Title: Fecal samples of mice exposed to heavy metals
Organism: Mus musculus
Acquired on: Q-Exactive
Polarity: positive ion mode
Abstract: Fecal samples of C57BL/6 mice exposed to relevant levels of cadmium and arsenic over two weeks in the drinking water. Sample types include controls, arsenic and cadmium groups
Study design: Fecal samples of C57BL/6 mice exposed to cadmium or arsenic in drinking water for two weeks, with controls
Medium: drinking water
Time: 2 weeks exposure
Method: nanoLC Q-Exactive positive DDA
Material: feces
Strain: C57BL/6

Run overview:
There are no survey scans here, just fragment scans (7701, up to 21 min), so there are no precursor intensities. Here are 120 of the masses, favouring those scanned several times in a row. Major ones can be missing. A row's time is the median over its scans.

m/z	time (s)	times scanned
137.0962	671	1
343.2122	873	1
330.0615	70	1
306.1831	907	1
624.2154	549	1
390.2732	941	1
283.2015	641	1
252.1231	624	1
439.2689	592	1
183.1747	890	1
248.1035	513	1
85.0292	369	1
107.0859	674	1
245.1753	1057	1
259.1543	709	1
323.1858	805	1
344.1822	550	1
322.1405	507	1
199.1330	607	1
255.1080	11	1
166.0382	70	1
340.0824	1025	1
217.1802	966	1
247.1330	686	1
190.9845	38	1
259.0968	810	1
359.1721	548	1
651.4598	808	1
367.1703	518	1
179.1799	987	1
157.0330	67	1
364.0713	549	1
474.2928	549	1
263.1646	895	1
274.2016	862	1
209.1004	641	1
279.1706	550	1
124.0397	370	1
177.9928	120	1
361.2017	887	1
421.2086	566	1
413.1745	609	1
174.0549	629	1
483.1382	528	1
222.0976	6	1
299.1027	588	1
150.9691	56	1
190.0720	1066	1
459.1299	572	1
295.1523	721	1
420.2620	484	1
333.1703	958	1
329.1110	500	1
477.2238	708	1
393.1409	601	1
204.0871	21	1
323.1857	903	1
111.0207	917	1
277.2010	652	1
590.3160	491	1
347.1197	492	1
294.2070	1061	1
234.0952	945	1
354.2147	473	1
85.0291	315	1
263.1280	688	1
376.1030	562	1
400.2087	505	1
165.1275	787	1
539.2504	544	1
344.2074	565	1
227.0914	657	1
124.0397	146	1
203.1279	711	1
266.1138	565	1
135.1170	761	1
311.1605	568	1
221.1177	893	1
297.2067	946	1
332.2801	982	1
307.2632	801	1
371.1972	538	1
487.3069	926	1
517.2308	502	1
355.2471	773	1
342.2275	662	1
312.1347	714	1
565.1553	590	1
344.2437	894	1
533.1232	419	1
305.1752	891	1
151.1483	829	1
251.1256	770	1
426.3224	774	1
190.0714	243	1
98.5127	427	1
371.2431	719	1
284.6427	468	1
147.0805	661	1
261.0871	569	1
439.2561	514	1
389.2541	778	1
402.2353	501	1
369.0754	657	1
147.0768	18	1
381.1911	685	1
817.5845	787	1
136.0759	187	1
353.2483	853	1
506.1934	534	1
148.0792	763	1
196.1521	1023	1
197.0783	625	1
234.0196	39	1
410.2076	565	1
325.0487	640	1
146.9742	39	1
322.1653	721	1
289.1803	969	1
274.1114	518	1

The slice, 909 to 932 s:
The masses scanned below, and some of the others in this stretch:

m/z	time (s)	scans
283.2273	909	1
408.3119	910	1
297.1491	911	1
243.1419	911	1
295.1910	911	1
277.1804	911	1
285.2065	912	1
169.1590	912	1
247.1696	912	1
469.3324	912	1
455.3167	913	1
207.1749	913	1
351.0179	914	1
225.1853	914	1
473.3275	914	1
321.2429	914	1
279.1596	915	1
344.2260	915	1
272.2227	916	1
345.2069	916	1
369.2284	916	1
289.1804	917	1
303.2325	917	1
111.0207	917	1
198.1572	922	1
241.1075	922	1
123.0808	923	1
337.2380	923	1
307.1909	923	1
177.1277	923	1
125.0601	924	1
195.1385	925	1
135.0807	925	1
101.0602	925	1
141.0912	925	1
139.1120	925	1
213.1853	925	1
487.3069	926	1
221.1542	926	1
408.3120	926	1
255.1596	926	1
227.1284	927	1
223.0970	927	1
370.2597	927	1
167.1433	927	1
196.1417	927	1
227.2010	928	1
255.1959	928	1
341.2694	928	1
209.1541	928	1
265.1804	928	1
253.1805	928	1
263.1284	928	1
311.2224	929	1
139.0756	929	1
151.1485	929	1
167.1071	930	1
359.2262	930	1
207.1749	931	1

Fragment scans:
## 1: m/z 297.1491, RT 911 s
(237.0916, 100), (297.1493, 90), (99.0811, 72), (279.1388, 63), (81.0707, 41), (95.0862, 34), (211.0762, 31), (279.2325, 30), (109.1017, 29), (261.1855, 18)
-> Ion formula C19H21O3+; adduct and structure open.
Peak formulas, by exact mass: 297.1493 precursor; 279.1388 C19H19O2+ (H2O lost); 237.0916 C16H13O2+ (C3H8O lost); 211.0762 C14H11O2+ (C5H10O lost); 109.1017 C8H13+ (C11H8O3 lost); 99.0811 C6H11O+ (C13H10O2 lost); 95.0862 C7H11+; 81.0707 C6H9+

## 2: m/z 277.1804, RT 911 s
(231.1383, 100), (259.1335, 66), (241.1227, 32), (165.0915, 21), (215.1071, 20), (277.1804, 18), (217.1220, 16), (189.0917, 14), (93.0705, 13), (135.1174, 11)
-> Ion formula C17H25O3+; adduct and structure open.
Peak formulas, by exact mass: 277.1804 precursor; 231.1383 C15H19O2+ (C2H6O lost); 215.1071 C14H15O2+; 189.0917 C12H13O2+ (C5H12O lost); 165.0915 C10H13O2+ (C7H12O lost); 135.1174 C10H15+ (C7H10O3 lost); 93.0705 C7H9+ (C10H16O3 lost)

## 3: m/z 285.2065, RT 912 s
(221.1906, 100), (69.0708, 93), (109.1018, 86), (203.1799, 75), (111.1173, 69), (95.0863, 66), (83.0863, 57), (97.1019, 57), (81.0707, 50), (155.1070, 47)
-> Level 3: related to the [M+H]+ ion of Neodihydroprotolichesterinic acid, CC1C(=O)OC(CCCCCCCCCC(C)(C)C)C1C(=O)O, with -C3H6 (-42.0470 Da). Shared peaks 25, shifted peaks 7. Formula C16H28O4, [M+H]+. Treat the relationship as a lead only.
Peak formulas, by exact mass: 221.1906 C15H25O+ (CH2O2 + H2O lost); 203.1799 C15H23+; 111.1173 C8H15+ (C8H14O4 lost); 109.1018 C8H13+ (C8H16O4 lost); 97.1019 C7H13+ (C9H16O4 lost); 95.0863 C7H11+ (C9H18O4 lost); 83.0863 C6H11+; 81.0707 C6H9+; 69.0708 C5H9+

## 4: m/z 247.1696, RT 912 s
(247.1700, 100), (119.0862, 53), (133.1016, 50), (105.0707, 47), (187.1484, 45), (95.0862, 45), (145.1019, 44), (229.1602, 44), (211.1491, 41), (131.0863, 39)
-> Ion formula C16H23O2+; adduct and structure open. Possibly formed in the source.
Peak formulas, by exact mass: 247.1700 precursor; 229.1602 C16H21O+ (H2O lost); 211.1491 C16H19+ (2 H2O lost); 187.1484 C14H19+ (C2H4O2 lost); 145.1019 C11H13+ (C5H10O2 lost); 133.1016 C10H13+ (C6H10O2 lost); 131.0863 C10H11+ (C6H12O2 lost); 119.0862 C9H11+ (C7H12O2 lost); 105.0707 C8H9+ (C8H14O2 lost); 95.0862 C7H11+ (C9H12O2 lost)

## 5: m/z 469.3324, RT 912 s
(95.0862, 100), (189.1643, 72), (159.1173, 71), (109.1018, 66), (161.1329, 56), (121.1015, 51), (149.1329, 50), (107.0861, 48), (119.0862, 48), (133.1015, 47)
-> Ion formula C30H45O4+; adduct and structure open. Class: Prenol lipids.
Peak formulas, by exact mass: 189.1643 C14H21+; 161.1329 C12H17+; 159.1173 C12H15+; 149.1329 C11H17+; 133.1015 C10H13+; 121.1015 C9H13+; 119.0862 C9H11+; 109.1018 C8H13+; 107.0861 C8H11+; 95.0862 C7H11+

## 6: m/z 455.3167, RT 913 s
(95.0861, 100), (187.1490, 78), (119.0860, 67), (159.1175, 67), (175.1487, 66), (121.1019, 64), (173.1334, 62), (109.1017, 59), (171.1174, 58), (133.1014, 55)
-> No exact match. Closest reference: Asiatic Acid, CC1CCC2(C(=O)O)CCC3(C)C(=CCC4C5(C)CC(O)C(O)C(C)(CO)C5CCC43C)C2C1C ([M+H-H2O]+ 471.3469), shifted by -16.0313 (-CH4). (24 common, 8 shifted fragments) Ion formula C29H43O4+. The formula is firmer than the structure.
Peak formulas, by exact mass: 187.1490 C14H19+; 175.1487 C13H19+; 173.1334 C13H17+; 171.1174 C13H15+; 159.1175 C12H15+; 133.1014 C10H13+; 121.1019 C9H13+; 119.0860 C9H11+; 109.1017 C8H13+; 95.0861 C7H11+

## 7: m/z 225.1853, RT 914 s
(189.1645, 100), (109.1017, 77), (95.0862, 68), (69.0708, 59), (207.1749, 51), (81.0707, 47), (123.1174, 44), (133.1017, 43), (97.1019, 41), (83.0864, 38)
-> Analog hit: 5-hydroxyculmorin | CC1(C)C(O)CCC2(C)C3C(O)CC2(C)C(O)C31 | [M+H-H2O]+ | delta -12.0000 | -C. 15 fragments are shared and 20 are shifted. Ion formula C14H25O2+. The link is tentative.
Peak formulas, by exact mass: 207.1749 C14H23O+ (H2O lost); 189.1645 C14H21+ (2 H2O lost); 123.1174 C9H15+ (C5H10O2 lost); 109.1017 C8H13+ (C6H12O2 lost); 97.1019 C7H13+ (C7H12O2 lost); 95.0862 C7H11+ (C7H14O2 lost); 83.0864 C6H11+ (C8H14O2 lost); 81.0707 C6H9+ (C8H16O2 lost); 69.0708 C5H9+ (C9H16O2 lost)

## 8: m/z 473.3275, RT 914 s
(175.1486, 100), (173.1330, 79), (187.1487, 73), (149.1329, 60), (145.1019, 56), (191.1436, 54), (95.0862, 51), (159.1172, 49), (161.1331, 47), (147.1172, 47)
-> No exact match. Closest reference: ilexgeninA, CC1CCC2(C(=O)O)CCC3(C)C(=CCC4C5(C)CCC(O)C(C)(C(=O)O)C5CCC43C)C2C1(C)O ([M+H]+ 503.3367), shifted by -30.0106 (-CH2O). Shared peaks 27, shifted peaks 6. Ion C29H45O5+, neutral C29H44O5. The scaffold is a hypothesis.
Peak formulas, by exact mass: 191.1436 C13H19O+; 187.1487 C14H19+; 175.1486 C13H19+; 173.1330 C13H17+; 161.1331 C12H17+; 159.1172 C12H15+; 149.1329 C11H17+; 147.1172 C11H15+; 145.1019 C11H13+; 95.0862 C7H11+

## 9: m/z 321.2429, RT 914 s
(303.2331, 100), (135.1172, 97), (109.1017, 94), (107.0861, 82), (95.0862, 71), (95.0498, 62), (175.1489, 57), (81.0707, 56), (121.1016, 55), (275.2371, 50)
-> Likely formula C20H32O3 ([M+H]+, ion C20H33O3+).
Peak formulas, by exact mass: 303.2331 C20H31O2+ (H2O lost); 275.2371 C19H31O+ (CH2O2 lost); 175.1489 C13H19+ (C7H14O3 lost); 135.1172 C10H15+ (C10H18O3 lost); 121.1016 C9H13+; 109.1017 C8H13+; 107.0861 C8H11+; 95.0862 C7H11+; 95.0498 C6H7O+; 81.0707 C6H9+

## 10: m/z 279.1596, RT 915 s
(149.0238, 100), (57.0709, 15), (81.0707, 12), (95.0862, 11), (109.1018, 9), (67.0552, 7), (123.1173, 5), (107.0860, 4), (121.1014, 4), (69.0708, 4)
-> Level 3: C16H22O4 | [M+H]+ | Dibutyl phthalate or isomer | c1ccc(C(=O)OCCCC)c(C(=O)OCCCC)c1. (Benzenoids / Benzene and substituted derivatives).
Peak formulas, by exact mass: 149.0238 C8H5O3+ (C8H18O lost); 123.1173 C9H15+ (C7H8O4 lost); 121.1014 C9H13+ (C7H10O4 lost); 109.1018 C8H13+ (C8H10O4 lost); 95.0862 C7H11+ (C9H12O4 lost); 81.0707 C6H9+ (C10H14O4 lost); 69.0708 C5H9+; 67.0552 C5H7+

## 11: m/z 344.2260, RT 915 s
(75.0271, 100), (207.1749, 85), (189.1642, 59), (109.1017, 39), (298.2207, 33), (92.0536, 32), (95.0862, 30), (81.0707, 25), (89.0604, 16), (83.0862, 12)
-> Likely formula C18H33NO3S ([M+H]+, ion C18H34NO3S+).
Peak formulas, by exact mass: 298.2207 C17H32NOS+ (CH2O2 lost); 207.1749 C14H23O+ (C4H11NO2S lost); 189.1642 C14H21+; 109.1017 C8H13+; 95.0862 C7H11+; 92.0536 C3H10NS+; 83.0862 C6H11+; 81.0707 C6H9+; 75.0271 C3H7S+

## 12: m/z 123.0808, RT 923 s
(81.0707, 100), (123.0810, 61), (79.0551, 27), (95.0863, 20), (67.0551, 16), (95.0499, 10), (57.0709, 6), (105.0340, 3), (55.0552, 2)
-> Ion formula C8H11O+; adduct and structure open.
Peak formulas, by exact mass: 123.0810 precursor; 95.0863 C7H11+ (CO lost); 95.0499 C6H7O+ (C2H4 lost); 81.0707 C6H9+ (C2H2O lost); 79.0551 C6H7+ (C2H4O lost); 67.0551 C5H7+ (C3H4O lost); 57.0709 C4H9+ (C4H2O lost)

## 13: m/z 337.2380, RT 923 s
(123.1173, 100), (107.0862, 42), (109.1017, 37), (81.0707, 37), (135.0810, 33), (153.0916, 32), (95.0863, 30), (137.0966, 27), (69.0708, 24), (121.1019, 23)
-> Ion formula C20H33O4+; adduct and structure open.
Peak formulas, by exact mass: 153.0916 C9H13O2+ (C11H20O2 lost); 137.0966 C9H13O+; 135.0810 C9H11O+; 123.1173 C9H15+; 121.1019 C9H13+; 109.1017 C8H13+; 107.0862 C8H11+; 95.0863 C7H11+; 81.0707 C6H9+; 69.0708 C5H9+

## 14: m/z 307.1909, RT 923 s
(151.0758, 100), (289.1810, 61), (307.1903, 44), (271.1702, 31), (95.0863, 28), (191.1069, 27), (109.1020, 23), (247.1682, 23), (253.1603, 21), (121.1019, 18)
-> Ion formula C18H27O4+; adduct and structure open.
Peak formulas, by exact mass: 307.1903 precursor; 289.1810 C18H25O3+ (H2O lost); 271.1702 C18H23O2+ (2 H2O lost); 253.1603 C18H21O+ (3 H2O lost); 191.1069 C12H15O2+ (C6H12O2 lost); 151.0758 C9H11O2+ (C9H16O2 lost); 121.1019 C9H13+ (C9H14O4 lost); 109.1020 C8H13+ (C10H14O4 lost); 95.0863 C7H11+

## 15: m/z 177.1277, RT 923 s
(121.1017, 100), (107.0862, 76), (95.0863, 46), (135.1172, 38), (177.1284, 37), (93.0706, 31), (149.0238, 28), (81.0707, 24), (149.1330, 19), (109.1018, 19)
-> Ion formula C12H17O+; adduct and structure open.
Peak formulas, by exact mass: 177.1284 precursor; 149.1330 C11H17+ (CO lost); 135.1172 C10H15+ (C2H2O lost); 121.1017 C9H13+ (C3H4O lost); 109.1018 C8H13+ (C4H4O lost); 107.0862 C8H11+ (C4H6O lost); 95.0863 C7H11+ (C5H6O lost); 93.0706 C7H9+ (C5H8O lost); 81.0707 C6H9+ (C6H8O lost)

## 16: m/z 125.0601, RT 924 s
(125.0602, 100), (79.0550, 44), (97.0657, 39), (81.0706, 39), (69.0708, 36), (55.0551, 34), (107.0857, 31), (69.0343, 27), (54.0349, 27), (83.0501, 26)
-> Ion formula C7H9O2+; adduct and structure open.
Peak formulas, by exact mass: 125.0602 precursor; 97.0657 C6H9O+ (CO lost); 83.0501 C5H7O+ (C2H2O lost); 81.0706 C6H9+ (CO2 lost); 79.0550 C6H7+ (CH2O2 lost); 69.0708 C5H9+ (C2O2 lost); 69.0343 C4H5O+ (C3H4O lost); 55.0551 C4H7+ (C3H2O2 lost)

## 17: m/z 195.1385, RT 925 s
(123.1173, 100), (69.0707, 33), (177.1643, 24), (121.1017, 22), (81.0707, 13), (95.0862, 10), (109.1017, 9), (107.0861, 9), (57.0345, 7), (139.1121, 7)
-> Ion formula C12H19O2+; adduct and structure open.
Peak formulas, by exact mass: 139.1121 C9H15O+ (C3H4O lost); 123.1173 C9H15+ (C3H4O2 lost); 121.1017 C9H13+ (C3H6O2 lost); 109.1017 C8H13+ (C4H6O2 lost); 107.0861 C8H11+ (C4H8O2 lost); 95.0862 C7H11+ (C5H8O2 lost); 81.0707 C6H9+ (C6H10O2 lost); 69.0707 C5H9+ (C7H10O2 lost); 57.0345 C3H5O+ (C9H14O lost)

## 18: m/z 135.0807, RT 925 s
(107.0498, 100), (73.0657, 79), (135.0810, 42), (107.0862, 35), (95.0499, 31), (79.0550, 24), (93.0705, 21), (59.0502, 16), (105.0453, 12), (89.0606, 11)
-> Ion formula C9H11O+; adduct and structure open.
Peak formulas, by exact mass: 135.0810 precursor; 107.0862 C8H11+ (CO lost); 107.0498 C7H7O+ (C2H4 lost); 95.0499 C6H7O+ (C3H4 lost); 93.0705 C7H9+ (C2H2O lost); 79.0550 C6H7+ (C3H4O lost); 59.0502 C3H7O+ (C6H4 lost)

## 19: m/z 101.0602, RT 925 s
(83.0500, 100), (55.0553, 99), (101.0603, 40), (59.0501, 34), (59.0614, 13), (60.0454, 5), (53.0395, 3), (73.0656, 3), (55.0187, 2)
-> Likely formula C5H8O2 ([M+H]+, ion C5H9O2+). Class: Lactones.
Candidates for C5H8O2 [M+H]+, with the chance of each: 0.27 Gamma-Valerolactone, CC1CCC(=O)O1; 0.04 4-ethyloxetan-2-one, CCC1CC(=O)O1; 0.04 5-valerolactone, O=C1CCCCO1; 0.04 pent-2-enoic acid, CCC=CC(=O)O; 0.61 other
Peak formulas, by exact mass: 101.0603 precursor; 83.0500 C5H7O+ (H2O lost); 59.0501 C3H7O+ (C2H2O lost); 55.0553 C4H7+ (CH2O2 lost)

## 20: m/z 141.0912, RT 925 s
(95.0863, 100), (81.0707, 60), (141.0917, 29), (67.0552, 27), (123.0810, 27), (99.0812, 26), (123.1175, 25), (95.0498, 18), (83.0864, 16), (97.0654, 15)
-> Ion formula C8H13O2+; adduct and structure open.
Peak formulas, by exact mass: 141.0917 precursor; 123.0810 C8H11O+ (H2O lost); 99.0812 C6H11O+ (C2H2O lost); 97.0654 C6H9O+ (C2H4O lost); 95.0863 C7H11+ (CH2O2 lost); 95.0498 C6H7O+ (C2H6O lost); 83.0864 C6H11+ (C2H2O2 lost); 81.0707 C6H9+ (C2H4O2 lost); 67.0552 C5H7+ (C3H6O2 lost)

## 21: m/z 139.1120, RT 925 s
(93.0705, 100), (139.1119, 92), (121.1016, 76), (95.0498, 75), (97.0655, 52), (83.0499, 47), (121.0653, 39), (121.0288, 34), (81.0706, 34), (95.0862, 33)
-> Ion formula C9H15O+; adduct and structure open.
Peak formulas, by exact mass: 139.1119 precursor; 121.1016 C9H13+ (H2O lost); 97.0655 C6H9O+ (C3H6 lost); 95.0862 C7H11+ (C2H4O lost); 95.0498 C6H7O+ (C3H8 lost); 93.0705 C7H9+ (C2H6O lost); 83.0499 C5H7O+ (C4H8 lost); 81.0706 C6H9+ (C3H6O lost)

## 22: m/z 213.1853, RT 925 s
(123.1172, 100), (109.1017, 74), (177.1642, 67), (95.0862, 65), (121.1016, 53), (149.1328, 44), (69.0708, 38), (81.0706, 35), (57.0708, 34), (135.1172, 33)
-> Likely formula C13H24O2 ([M+H]+, ion C13H25O2+).
Peak formulas, by exact mass: 177.1642 C13H21+ (2 H2O lost); 149.1328 C11H17+; 135.1172 C10H15+; 123.1172 C9H15+ (C4H10O2 lost); 109.1017 C8H13+ (C5H12O2 lost); 95.0862 C7H11+ (C6H14O2 lost); 81.0706 C6H9+ (C7H16O2 lost); 69.0708 C5H9+ (C8H16O2 lost); 57.0708 C4H9+ (C9H16O2 lost)

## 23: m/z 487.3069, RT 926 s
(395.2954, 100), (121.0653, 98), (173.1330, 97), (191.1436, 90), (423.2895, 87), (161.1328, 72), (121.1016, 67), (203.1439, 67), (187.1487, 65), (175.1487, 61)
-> Ion formula C29H43O6+; adduct and structure open.
Peak formulas, by exact mass: 423.2895 C28H39O3+ (CH2O2 + H2O lost); 395.2954 C27H39O2+ (C2H4O4 lost); 203.1439 C14H19O+; 191.1436 C13H19O+; 187.1487 C14H19+; 175.1487 C13H19+; 173.1330 C13H17+; 161.1328 C12H17+; 121.1016 C9H13+; 121.0653 C8H9O+

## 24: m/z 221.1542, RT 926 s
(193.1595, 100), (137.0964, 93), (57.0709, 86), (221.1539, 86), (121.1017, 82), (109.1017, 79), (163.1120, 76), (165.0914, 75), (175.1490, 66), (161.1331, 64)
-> Ion formula C14H21O2+; adduct and structure open.
Peak formulas, by exact mass: 221.1539 precursor; 193.1595 C13H21O+ (CO lost); 175.1490 C13H19+ (CH2O2 lost); 165.0914 C10H13O2+ (C4H8 lost); 163.1120 C11H15O+ (C3H6O lost); 161.1331 C12H17+ (C2H4O2 lost); 137.0964 C9H13O+ (C5H8O lost); 121.1017 C9H13+ (C5H8O2 lost); 109.1017 C8H13+ (C6H8O2 lost); 57.0709 C4H9+ (C10H12O2 lost)

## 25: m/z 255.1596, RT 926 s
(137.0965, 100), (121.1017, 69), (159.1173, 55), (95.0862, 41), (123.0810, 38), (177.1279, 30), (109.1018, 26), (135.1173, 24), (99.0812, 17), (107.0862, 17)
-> Ion formula C14H23O4+; adduct and structure open.
Peak formulas, by exact mass: 177.1279 C12H17O+ (C2H6O3 lost); 159.1173 C12H15+; 137.0965 C9H13O+ (C5H10O3 lost); 135.1173 C10H15+ (C4H8O4 lost); 123.0810 C8H11O+ (C6H12O3 lost); 121.1017 C9H13+ (C5H10O4 lost); 109.1018 C8H13+ (C6H10O4 lost); 107.0862 C8H11+ (C6H12O4 lost); 99.0812 C6H11O+ (C8H12O3 lost); 95.0862 C7H11+ (C7H12O4 lost)

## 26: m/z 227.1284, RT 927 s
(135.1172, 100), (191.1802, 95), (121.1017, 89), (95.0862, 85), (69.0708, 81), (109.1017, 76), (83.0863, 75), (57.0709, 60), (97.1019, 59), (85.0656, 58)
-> Likely formula C12H18O4 ([M+H]+, ion C12H19O4+).
Peak formulas, by exact mass: 135.1172 C10H15+ (C2H4O4 lost); 121.1017 C9H13+ (C3H6O4 lost); 109.1017 C8H13+ (C4H6O4 lost); 97.1019 C7H13+ (C5H6O4 lost); 95.0862 C7H11+ (C5H8O4 lost); 85.0656 C5H9O+ (C7H10O3 lost); 83.0863 C6H11+ (C6H8O4 lost); 69.0708 C5H9+ (C7H10O4 lost); 57.0709 C4H9+ (C8H10O4 lost)

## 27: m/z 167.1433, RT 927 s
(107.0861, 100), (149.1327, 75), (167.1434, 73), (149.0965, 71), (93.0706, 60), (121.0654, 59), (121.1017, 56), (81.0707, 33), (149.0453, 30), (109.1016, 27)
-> Ion formula C11H19O+; adduct and structure open.
Peak formulas, by exact mass: 167.1434 precursor; 149.1327 C11H17+ (H2O lost); 121.1017 C9H13+ (C2H6O lost); 109.1016 C8H13+ (C3H6O lost); 107.0861 C8H11+ (C3H8O lost); 93.0706 C7H9+ (C4H10O lost); 81.0707 C6H9+ (C5H10O lost)

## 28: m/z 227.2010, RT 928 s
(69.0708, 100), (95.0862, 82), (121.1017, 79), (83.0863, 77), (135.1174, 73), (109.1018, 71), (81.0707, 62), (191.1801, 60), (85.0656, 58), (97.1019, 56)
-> Likely formula C14H26O2 ([M+H]+, ion C14H27O2+).
Peak formulas, by exact mass: 191.1801 C14H23+ (2 H2O lost); 121.1017 C9H13+; 109.1018 C8H13+ (C6H14O2 lost); 97.1019 C7H13+ (C7H14O2 lost); 95.0862 C7H11+ (C7H16O2 lost); 85.0656 C5H9O+ (C9H18O lost); 83.0863 C6H11+ (C8H16O2 lost); 81.0707 C6H9+ (C8H18O2 lost); 69.0708 C5H9+ (C9H18O2 lost)

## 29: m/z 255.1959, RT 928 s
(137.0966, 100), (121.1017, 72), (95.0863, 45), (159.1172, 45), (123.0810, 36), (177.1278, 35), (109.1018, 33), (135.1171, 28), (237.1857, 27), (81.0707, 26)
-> Likely formula C15H26O3 ([M+H]+, ion C15H27O3+).
Peak formulas, by exact mass: 237.1857 C15H25O2+ (H2O lost); 177.1278 C12H17O+; 159.1172 C12H15+; 137.0966 C9H13O+ (C6H14O2 lost); 135.1171 C10H15+ (C5H12O3 lost); 123.0810 C8H11O+ (C7H16O2 lost); 121.1017 C9H13+ (C6H14O3 lost); 109.1018 C8H13+ (C7H14O3 lost); 95.0863 C7H11+ (C8H16O3 lost); 81.0707 C6H9+ (C9H18O3 lost)

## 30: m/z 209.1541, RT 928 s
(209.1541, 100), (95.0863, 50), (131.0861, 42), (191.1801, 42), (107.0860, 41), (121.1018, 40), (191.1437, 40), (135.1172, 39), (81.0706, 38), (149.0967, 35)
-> Ion formula C13H21O2+; adduct and structure open.
Peak formulas, by exact mass: 209.1541 precursor; 191.1437 C13H19O+ (H2O lost); 149.0967 C10H13O+ (C3H8O lost); 135.1172 C10H15+ (C3H6O2 lost); 131.0861 C10H11+; 121.1018 C9H13+ (C4H8O2 lost); 107.0860 C8H11+ (C5H10O2 lost); 95.0863 C7H11+ (C6H10O2 lost); 81.0706 C6H9+ (C7H12O2 lost)

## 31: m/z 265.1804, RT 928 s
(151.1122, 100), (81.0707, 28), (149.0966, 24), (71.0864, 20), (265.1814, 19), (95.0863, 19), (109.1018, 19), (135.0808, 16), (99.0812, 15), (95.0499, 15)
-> Ion formula C16H25O3+; adduct and structure open.
Peak formulas, by exact mass: 265.1814 precursor; 151.1122 C10H15O+ (C6H10O2 lost); 149.0966 C10H13O+ (C6H12O2 lost); 135.0808 C9H11O+ (C7H14O2 lost); 109.1018 C8H13+ (C8H12O3 lost); 99.0812 C6H11O+ (C10H14O2 lost); 95.0863 C7H11+ (C9H14O3 lost); 95.0499 C6H7O+ (C10H18O2 lost); 81.0707 C6H9+ (C10H16O3 lost); 71.0864 C5H11+ (C11H14O3 lost)

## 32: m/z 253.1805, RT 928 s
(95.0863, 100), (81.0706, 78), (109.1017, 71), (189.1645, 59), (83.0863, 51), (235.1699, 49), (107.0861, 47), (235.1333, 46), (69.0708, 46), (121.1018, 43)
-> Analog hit: bempedoic acid | CC(C)(CCCCCC(O)CCCCCC(C)(C)C(=O)O)C(=O)O | [M+H-2H2O]+ | delta -56.0626 | -C4H8. (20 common, 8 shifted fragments) That gives C15H25O3+. Treat the relationship as a lead only.
Peak formulas, by exact mass: 235.1699 C15H23O2+ (H2O lost); 189.1645 C14H21+ (CH2O2 + H2O lost); 121.1018 C9H13+ (C6H12O3 lost); 109.1017 C8H13+ (C7H12O3 lost); 107.0861 C8H11+ (C7H14O3 lost); 95.0863 C7H11+ (C8H14O3 lost); 83.0863 C6H11+ (C9H14O3 lost); 81.0706 C6H9+ (C9H16O3 lost); 69.0708 C5H9+ (C10H16O3 lost)

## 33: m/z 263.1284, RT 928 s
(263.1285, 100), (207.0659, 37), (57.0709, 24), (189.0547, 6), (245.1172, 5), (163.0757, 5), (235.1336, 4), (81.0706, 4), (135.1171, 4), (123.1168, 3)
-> Ion formula C15H19O4+; adduct and structure open.
Peak formulas, by exact mass: 263.1285 precursor; 245.1172 C15H17O3+ (H2O lost); 235.1336 C14H19O3+ (CO lost); 207.0659 C11H11O4+ (C4H8 lost); 189.0547 C11H9O3+ (C4H10O lost); 163.0757 C10H11O2+ (C5H8O2 lost); 135.1171 C10H15+ (C5H4O4 lost); 123.1168 C9H15+ (C6H4O4 lost); 81.0706 C6H9+ (C9H10O4 lost); 57.0709 C4H9+

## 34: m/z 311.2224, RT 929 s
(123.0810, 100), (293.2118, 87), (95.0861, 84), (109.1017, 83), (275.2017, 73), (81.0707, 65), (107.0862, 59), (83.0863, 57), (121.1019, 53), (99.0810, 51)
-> Ion formula C18H31O4+; adduct and structure open. Class: Fatty Acyls.
Peak formulas, by exact mass: 293.2118 C18H29O3+ (H2O lost); 275.2017 C18H27O2+ (2 H2O lost); 123.0810 C8H11O+ (C10H20O3 lost); 121.1019 C9H13+ (C9H18O4 lost); 109.1017 C8H13+; 107.0862 C8H11+; 99.0810 C6H11O+; 95.0861 C7H11+; 83.0863 C6H11+; 81.0707 C6H9+

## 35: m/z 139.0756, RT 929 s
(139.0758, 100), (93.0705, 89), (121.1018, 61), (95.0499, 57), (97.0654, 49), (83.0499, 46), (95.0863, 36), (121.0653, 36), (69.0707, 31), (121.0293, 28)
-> Likely formula C8H10O2 ([M+H]+, ion C8H11O2+).
Peak formulas, by exact mass: 139.0758 precursor; 121.0653 C8H9O+ (H2O lost); 97.0654 C6H9O+ (C2H2O lost); 95.0863 C7H11+ (CO2 lost); 95.0499 C6H7O+ (C2H4O lost); 93.0705 C7H9+ (CH2O2 lost); 83.0499 C5H7O+ (C3H4O lost); 69.0707 C5H9+ (C3H2O2 lost)

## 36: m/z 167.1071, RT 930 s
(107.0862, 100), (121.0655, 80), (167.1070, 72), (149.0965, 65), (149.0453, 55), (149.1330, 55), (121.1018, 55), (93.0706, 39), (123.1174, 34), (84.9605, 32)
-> Ion formula C10H15O2+; adduct and structure open.
Peak formulas, by exact mass: 167.1070 precursor; 149.0965 C10H13O+ (H2O lost); 123.1174 C9H15+ (CO2 lost); 121.1018 C9H13+ (CH2O2 lost); 121.0655 C8H9O+ (C2H6O lost); 107.0862 C8H11+ (C2H4O2 lost); 93.0706 C7H9+ (C3H6O2 lost)

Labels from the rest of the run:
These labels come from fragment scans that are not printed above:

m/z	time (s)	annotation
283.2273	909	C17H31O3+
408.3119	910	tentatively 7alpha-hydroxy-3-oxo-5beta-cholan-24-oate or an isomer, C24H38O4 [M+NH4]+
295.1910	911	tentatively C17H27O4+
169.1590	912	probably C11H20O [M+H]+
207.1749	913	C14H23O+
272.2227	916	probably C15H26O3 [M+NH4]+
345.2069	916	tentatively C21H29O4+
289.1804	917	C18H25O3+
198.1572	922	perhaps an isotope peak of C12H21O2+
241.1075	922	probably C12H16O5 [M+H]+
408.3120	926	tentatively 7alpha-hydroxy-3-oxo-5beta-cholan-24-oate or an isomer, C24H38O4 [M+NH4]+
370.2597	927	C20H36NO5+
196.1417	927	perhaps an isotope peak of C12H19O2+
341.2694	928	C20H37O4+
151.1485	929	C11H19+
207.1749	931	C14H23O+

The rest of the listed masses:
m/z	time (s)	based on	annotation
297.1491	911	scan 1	C19H21O3+
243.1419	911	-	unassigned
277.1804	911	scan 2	C17H25O3+
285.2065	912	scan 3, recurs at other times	probably C16H28O4 [M+H]+ (perhaps background, or a peak's tail)
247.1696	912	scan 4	C16H23O2+
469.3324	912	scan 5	C30H45O4+
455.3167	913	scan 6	C29H43O4+
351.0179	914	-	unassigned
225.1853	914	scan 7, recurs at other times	C14H25O2+ (perhaps background, or a peak's tail)
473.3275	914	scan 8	probably C29H44O5 [M+H]+
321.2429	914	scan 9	probably C20H32O3 [M+H]+
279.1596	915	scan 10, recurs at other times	tentatively Dibutyl phthalate or an isomer, C16H22O4 [M+H]+, usually a lab contaminant (perhaps background, or a peak's tail)
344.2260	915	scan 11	probably C18H33NO3S [M+H]+
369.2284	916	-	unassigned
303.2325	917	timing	probably [M+H-H2O]+ of the molecule that gives 321.2429 (C20H32O3)
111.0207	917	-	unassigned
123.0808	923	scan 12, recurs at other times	C8H11O+ (perhaps background, or a peak's tail)
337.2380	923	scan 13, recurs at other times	C20H33O4+ (perhaps background, or a peak's tail)
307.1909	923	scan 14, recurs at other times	C18H27O4+ (perhaps background, or a peak's tail)
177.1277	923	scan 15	C12H17O+
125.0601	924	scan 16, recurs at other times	C7H9O2+ (perhaps background, or a peak's tail)
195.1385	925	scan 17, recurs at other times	C12H19O2+ (perhaps background, or a peak's tail)
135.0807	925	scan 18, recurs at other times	C9H11O+ (perhaps background, or a peak's tail)
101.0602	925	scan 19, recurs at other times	probably C5H8O2 [M+H]+ (perhaps background, or a peak's tail)
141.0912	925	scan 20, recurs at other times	C8H13O2+ (perhaps background, or a peak's tail)
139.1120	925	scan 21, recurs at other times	C9H15O+ (perhaps background, or a peak's tail)
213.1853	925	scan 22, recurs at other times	probably C13H24O2 [M+H]+ (perhaps background, or a peak's tail)
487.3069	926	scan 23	C29H43O6+
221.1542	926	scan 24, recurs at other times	C14H21O2+ (perhaps background, or a peak's tail)
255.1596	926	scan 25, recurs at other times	C14H23O4+ (perhaps background, or a peak's tail)
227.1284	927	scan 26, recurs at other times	probably C12H18O4 [M+H]+ (perhaps background, or a peak's tail)
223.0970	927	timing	probably [M+H-H2O]+ of the molecule that gives 241.1075 (C12H16O5)
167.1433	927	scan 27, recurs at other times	C11H19O+ (perhaps background, or a peak's tail)
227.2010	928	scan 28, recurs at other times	probably C14H26O2 [M+H]+ (perhaps background, or a peak's tail)
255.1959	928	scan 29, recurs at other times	probably C15H26O3 [M+H]+ (perhaps background, or a peak's tail)
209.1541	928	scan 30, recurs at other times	C13H21O2+ (perhaps background, or a peak's tail)
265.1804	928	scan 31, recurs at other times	C16H25O3+ (perhaps background, or a peak's tail)
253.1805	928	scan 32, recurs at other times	C15H25O3+ (perhaps background, or a peak's tail)
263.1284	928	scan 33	C15H19O4+
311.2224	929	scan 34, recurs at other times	C18H31O4+ (perhaps background, or a peak's tail)
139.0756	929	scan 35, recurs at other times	probably C8H10O2 [M+H]+ (perhaps background, or a peak's tail)
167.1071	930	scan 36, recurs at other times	C10H15O2+ (perhaps background, or a peak's tail)
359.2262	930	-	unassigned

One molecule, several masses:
- At 914 s, 2 masses probably come from one molecule, C20H32O3: 321.2429 [M+H]+ and 303.2325 [M+H-H2O]+.
- At 922 s, 2 masses probably come from one molecule, C12H16O5: 241.1075 [M+H]+ and 223.0970 [M+H-H2O]+.